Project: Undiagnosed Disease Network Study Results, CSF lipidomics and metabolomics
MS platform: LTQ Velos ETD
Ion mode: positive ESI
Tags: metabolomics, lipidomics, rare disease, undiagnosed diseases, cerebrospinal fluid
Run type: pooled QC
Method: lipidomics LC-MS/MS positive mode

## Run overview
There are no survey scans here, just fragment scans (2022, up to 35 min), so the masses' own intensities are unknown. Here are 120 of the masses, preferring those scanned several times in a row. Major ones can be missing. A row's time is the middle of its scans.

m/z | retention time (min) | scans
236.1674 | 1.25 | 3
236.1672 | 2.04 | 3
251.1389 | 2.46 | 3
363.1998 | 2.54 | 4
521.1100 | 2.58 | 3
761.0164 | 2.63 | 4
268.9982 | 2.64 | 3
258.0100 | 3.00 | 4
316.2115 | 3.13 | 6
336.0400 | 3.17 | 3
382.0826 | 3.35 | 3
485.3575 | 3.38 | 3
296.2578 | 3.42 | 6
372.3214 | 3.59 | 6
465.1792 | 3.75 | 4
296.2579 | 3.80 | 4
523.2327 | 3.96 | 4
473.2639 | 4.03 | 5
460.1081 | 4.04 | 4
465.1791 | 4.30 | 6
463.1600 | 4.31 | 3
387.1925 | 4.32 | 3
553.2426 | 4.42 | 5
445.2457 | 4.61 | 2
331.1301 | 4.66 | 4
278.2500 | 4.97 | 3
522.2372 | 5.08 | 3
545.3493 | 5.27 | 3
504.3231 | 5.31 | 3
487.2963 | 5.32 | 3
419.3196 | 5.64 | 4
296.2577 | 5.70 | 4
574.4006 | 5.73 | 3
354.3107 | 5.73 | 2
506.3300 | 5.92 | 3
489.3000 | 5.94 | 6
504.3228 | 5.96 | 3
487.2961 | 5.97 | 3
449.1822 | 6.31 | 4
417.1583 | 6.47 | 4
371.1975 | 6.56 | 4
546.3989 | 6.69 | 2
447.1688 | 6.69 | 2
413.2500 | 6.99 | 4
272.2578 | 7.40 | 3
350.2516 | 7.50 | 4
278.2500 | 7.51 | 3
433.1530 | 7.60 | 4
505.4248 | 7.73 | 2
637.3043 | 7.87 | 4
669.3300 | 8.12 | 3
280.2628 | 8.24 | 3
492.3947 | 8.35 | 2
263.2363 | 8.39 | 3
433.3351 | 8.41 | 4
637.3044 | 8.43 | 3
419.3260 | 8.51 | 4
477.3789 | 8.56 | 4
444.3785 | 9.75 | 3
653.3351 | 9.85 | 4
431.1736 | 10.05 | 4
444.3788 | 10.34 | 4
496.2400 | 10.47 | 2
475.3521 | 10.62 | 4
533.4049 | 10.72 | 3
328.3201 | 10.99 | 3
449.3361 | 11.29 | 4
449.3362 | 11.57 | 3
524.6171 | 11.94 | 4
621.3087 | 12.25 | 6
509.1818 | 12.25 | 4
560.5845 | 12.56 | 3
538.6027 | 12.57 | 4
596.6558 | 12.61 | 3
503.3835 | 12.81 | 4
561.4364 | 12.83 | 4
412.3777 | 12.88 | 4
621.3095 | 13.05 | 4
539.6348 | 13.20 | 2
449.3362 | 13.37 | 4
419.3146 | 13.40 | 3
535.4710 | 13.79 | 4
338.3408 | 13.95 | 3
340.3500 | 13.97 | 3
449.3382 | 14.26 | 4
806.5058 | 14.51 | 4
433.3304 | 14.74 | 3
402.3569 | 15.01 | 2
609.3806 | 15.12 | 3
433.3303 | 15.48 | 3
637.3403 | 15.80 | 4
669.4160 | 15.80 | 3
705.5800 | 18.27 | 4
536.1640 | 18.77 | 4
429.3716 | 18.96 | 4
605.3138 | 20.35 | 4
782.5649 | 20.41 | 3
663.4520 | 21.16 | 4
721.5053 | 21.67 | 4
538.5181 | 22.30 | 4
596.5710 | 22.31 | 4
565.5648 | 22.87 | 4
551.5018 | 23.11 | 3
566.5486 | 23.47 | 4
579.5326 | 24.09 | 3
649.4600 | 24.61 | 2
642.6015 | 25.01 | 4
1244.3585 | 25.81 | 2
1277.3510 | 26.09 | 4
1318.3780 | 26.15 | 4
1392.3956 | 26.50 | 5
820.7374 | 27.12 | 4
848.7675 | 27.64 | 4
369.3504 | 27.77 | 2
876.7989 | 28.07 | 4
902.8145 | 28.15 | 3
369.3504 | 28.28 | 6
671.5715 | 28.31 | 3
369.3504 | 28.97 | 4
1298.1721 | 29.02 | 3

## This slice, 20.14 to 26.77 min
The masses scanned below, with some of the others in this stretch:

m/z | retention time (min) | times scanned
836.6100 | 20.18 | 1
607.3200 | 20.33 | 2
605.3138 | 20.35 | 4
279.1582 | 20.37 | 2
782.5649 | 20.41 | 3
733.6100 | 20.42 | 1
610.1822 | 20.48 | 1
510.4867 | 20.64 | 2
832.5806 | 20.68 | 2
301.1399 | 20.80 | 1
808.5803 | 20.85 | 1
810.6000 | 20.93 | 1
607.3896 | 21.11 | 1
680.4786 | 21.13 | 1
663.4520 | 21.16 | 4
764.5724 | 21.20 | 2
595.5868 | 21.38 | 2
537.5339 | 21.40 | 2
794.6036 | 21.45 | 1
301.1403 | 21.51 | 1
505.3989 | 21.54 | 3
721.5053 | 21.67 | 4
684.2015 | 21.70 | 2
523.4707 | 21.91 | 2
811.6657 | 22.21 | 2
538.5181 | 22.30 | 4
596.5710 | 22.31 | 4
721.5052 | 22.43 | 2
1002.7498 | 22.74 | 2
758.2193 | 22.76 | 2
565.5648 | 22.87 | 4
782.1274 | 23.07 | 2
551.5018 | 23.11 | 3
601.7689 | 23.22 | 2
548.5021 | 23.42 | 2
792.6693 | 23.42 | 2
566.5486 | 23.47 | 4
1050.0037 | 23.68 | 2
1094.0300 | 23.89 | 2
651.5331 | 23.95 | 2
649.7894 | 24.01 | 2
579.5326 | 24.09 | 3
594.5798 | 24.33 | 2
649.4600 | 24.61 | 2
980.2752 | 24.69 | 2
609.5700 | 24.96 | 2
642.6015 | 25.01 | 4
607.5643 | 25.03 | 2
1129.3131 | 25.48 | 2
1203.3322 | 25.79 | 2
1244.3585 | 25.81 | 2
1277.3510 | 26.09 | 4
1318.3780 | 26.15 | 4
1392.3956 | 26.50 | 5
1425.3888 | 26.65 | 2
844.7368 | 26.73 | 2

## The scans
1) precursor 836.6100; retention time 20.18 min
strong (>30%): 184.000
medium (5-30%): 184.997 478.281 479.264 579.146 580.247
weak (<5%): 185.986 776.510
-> Best ion formula, uncertain: C44H86NO13+. A better scan would help confirm this.
Assigned peaks:
184.000 C7H4O6+•

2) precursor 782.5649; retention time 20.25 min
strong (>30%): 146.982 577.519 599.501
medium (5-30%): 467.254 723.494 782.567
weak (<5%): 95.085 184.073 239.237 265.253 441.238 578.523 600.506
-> [M+Na]+ of PC 34:1, C42H82NO8P.
Assigned peaks:
782.567 precursor
723.494 C39H73NaO8P+
577.519 C37H69O4+
467.254 C23H41NaO6P+
146.982 C2H5NaO4P+

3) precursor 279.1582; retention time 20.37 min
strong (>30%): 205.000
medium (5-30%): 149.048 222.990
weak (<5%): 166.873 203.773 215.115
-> The ion is C16H23O4+. A better scan would help confirm this. Some main peaks are unassigned, so the spectrum may be mixed.

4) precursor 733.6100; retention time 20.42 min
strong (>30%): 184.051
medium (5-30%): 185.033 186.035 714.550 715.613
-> Best ion formula, uncertain: C42H86O7P+. A better scan would help confirm this.

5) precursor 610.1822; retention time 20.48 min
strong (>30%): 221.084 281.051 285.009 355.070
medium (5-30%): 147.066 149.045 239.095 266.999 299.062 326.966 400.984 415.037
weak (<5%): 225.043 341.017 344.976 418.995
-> By mass alone: 149.045 C5H9O5+, 147.066 C6H11O4+.

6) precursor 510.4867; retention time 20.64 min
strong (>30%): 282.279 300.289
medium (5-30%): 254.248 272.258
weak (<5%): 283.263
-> Ion C32H64NO3+, likely [M+H]+ of C32H63NO3; structure open.
Assigned peaks:
300.289 C18H38NO2+
282.279 C18H36NO+
272.258 C16H34NO2+
254.248 C16H32NO+
Chance of each structure for C32H63NO3 [M+H]+:
2-(hexadecanoylamino)ethyl tetradecanoate, CCCCCCCCCCCCCCCC(=O)NCCOC(=O)CCCCCCCCCCCCC (0.24)
N-(2-hydroxyethyl)-N-tetradecanoylhexadecanamide, CCCCCCCCCCCCCCCC(=O)N(CCO)C(=O)CCCCCCCCCCCCC (0.06)
CCCCCCCCCCCCCCCC(=O)OCCNC(=O)CCCCCCCCCCCCC (in silico) (0.03)
not listed (0.67)

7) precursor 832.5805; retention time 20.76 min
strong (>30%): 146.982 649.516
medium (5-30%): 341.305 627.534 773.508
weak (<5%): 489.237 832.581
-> Tentatively the lipid PC 38:4 (C46H84NO8P, [M+Na]+).
Assigned peaks:
832.581 precursor
773.508 C43H75NaO8P+
627.534 C41H71O4+
489.237 C25H39NaO6P+
341.305 C21H41O3+
146.982 C2H5NaO4P+

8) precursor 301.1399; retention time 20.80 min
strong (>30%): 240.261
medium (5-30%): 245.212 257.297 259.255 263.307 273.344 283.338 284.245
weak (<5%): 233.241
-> Best ion formula, uncertain: C16H22NaO4+. A better scan would help confirm this.

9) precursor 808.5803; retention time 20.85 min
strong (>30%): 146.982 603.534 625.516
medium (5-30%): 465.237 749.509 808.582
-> Best ion formula, uncertain: C44H84NNaO8P+.
Assigned peaks:
808.582 precursor
749.509 C41H75NaO8P+
603.534 C39H71O4+
465.237 C23H39NaO6P+
146.982 C2H5NaO4P+

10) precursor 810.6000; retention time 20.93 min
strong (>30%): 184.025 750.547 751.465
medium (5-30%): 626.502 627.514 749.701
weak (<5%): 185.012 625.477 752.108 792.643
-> The ion is C46H85NO8P+. A better scan would help confirm this.

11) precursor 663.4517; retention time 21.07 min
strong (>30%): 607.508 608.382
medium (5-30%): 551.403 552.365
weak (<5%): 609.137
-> Best ion formula, uncertain: C42H64O4P+. A better scan would help confirm this. Some main peaks are unassigned, so the spectrum may be mixed.

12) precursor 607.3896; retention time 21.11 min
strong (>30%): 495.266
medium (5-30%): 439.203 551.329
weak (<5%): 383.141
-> Ion C38H56O4P+, likely [M+H]+ of C38H55O4P; structure open. Likely class: Organic phosphoric acids and derivatives.
Assigned peaks:
551.329 C34H48O4P+
495.266 C30H40O4P+
439.203 C26H32O4P+
Chance of each structure for C38H55O4P [M+H]+:
CC(C)(C)c1ccc(OP(=O)(Oc2ccc(C(C)(C)C)cc2C(C)(C)C)Oc2ccc(C(C)(C)C)cc2C(C)(C)C)cc1 (in silico) (0.16)
(2-tert-butylphenyl) bis(2,4-ditert-butylphenyl) phosphate, CC(C)(C)c1ccc(OP(=O)(Oc2ccccc2C(C)(C)C)Oc2ccc(C(C)(C)C)cc2C(C)(C)C)c(C(C)(C)C)c1 (0.04)
not listed (0.80)

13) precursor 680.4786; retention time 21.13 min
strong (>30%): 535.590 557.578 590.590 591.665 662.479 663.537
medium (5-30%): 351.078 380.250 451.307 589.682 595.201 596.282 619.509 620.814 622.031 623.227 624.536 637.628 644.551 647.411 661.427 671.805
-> Best ion formula, uncertain: C42H67NO4P+. This ion alone may not settle the call. Some main peaks are unassigned, so the spectrum may be mixed.

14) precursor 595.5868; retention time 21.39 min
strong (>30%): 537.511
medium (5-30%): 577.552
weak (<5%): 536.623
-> Ranked ion formulas (unconfirmed): C36H75N4O2+ 0.14.

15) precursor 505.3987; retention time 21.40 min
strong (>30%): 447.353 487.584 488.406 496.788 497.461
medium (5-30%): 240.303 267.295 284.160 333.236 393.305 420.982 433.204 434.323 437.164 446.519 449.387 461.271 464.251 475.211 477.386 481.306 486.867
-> Best ion formula, uncertain: C30H53N2O4+. A better scan would help confirm this. Some main peaks are unassigned, so the spectrum may be mixed.

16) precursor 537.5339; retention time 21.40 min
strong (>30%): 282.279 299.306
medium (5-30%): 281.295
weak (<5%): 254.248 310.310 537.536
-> Likely N-[2-(hexadecanoylamino)ethyl]hexadecanamide, CCCCCCCCCCCCCCCC(=O)NCCNC(=O)CCCCCCCCCCCCCCC or a close isomer (C34H68N2O2, [M+H]+).
Assigned peaks:
537.536 precursor
299.306 C18H39N2O+
282.279 C18H36NO+
281.295 C18H37N2+

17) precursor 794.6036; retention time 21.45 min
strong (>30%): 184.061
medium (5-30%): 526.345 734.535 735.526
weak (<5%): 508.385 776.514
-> Ion C46H85NO7P+, likely [M+H]+ of C46H84NO7P; structure open. Likely class: Glycerophospholipids. A better scan would help confirm this.
Assigned peaks:
184.061 C8H10NO4+

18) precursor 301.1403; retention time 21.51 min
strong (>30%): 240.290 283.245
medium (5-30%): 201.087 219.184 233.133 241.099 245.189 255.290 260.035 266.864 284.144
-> Best ion formula, uncertain: C16H22NaO4+. A better scan would help confirm this.

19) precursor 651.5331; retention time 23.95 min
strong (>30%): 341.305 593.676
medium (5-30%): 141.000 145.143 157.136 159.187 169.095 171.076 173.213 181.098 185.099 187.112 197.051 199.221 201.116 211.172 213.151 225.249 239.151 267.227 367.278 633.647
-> The ion is C43H71O4+. A better scan would help confirm this.

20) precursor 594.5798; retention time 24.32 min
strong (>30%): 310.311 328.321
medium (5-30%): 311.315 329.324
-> Ion C38H76NO3+, likely [M+H]+ of C38H75NO3; structure open.
Assigned peaks:
328.321 C20H42NO2+
310.311 C20H40NO+
Chance of each structure for C38H75NO3 [M+H]+:
2-(octadecanoylamino)ethyl octadecanoate, CCCCCCCCCCCCCCCCCC(=O)NCCOC(=O)CCCCCCCCCCCCCCCCC (0.18)
N-(2-hydroxyethyl)-N-octadecanoyloctadecanamide, CCCCCCCCCCCCCCCCCC(=O)N(CCO)C(=O)CCCCCCCCCCCCCCCCC (0.03)
not listed (0.79)

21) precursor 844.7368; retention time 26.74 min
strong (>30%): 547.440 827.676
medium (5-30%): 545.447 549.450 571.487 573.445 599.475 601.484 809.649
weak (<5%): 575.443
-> Best ion formula, uncertain: C53H98NO6+. Some main peaks are unassigned, so the spectrum may be mixed.

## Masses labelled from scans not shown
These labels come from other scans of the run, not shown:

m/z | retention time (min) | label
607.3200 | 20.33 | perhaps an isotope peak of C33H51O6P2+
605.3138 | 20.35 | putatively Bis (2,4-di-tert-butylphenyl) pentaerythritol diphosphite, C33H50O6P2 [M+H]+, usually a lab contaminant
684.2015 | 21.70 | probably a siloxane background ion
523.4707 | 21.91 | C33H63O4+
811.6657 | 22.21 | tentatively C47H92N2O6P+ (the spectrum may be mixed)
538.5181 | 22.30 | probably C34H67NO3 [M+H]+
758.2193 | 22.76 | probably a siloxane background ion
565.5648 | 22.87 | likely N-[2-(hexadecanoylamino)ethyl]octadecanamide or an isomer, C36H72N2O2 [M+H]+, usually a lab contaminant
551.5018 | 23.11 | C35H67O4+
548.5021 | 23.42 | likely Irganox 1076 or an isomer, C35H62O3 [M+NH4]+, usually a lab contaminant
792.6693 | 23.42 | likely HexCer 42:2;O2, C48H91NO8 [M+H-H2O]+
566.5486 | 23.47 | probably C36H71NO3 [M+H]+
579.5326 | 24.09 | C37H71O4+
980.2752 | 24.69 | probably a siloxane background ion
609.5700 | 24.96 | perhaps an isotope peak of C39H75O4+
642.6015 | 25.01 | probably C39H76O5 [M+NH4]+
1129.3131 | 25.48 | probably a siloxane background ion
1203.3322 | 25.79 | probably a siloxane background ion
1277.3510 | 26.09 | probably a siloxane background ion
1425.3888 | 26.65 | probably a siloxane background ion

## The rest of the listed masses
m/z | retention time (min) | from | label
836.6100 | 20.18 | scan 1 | tentatively C44H86NO13+
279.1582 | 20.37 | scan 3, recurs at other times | probably C16H23O4+ (the spectrum may be mixed) (perhaps background, or a peak's tail)
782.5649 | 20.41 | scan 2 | PC 34:1, C42H82NO8P [M+Na]+
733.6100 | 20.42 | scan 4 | tentatively C42H86O7P+
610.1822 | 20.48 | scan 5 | unknown
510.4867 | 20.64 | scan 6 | probably C32H63NO3 [M+H]+
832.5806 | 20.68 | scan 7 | tentatively PC 38:4, C46H84NO8P [M+Na]+
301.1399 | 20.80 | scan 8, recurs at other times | tentatively C16H22NaO4+ (perhaps background, or a peak's tail)
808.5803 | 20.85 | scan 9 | tentatively C44H84NNaO8P+
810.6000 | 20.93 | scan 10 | probably C46H85NO8P+
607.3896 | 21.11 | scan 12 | probably C38H55O4P [M+H]+
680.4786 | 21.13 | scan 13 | tentatively C42H67NO4P+ (the spectrum may be mixed)
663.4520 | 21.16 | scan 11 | tentatively C42H64O4P+ (the spectrum may be mixed)
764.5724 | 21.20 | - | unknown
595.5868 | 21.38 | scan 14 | unknown
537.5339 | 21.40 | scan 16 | likely N-[2-(hexadecanoylamino)ethyl]hexadecanamide or an isomer, C34H68N2O2 [M+H]+, usually a lab contaminant
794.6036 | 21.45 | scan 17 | probably C46H84NO7P [M+H]+
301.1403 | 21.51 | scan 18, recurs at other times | tentatively C16H22NaO4+ (perhaps background, or a peak's tail)
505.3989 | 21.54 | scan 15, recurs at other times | tentatively C30H53N2O4+ (the spectrum may be mixed) (perhaps background, or a peak's tail)
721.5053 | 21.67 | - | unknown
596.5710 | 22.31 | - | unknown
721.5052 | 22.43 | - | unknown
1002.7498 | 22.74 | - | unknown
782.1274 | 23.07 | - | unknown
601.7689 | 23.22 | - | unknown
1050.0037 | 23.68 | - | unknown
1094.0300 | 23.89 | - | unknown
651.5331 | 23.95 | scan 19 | probably C43H71O4+
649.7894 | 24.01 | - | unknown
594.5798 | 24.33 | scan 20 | probably C38H75NO3 [M+H]+
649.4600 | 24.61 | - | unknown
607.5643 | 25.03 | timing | probably [M+H-H2O]+ of the molecule that gives 642.6015 (C39H76O5)
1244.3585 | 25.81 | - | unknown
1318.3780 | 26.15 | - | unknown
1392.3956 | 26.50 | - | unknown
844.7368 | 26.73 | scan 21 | tentatively C53H98NO6+ (the spectrum may be mixed)

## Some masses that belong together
- At 25.01 min, 2 masses probably come from one molecule, C39H76O5: 642.6015 [M+NH4]+ and 607.5643 [M+H-H2O]+.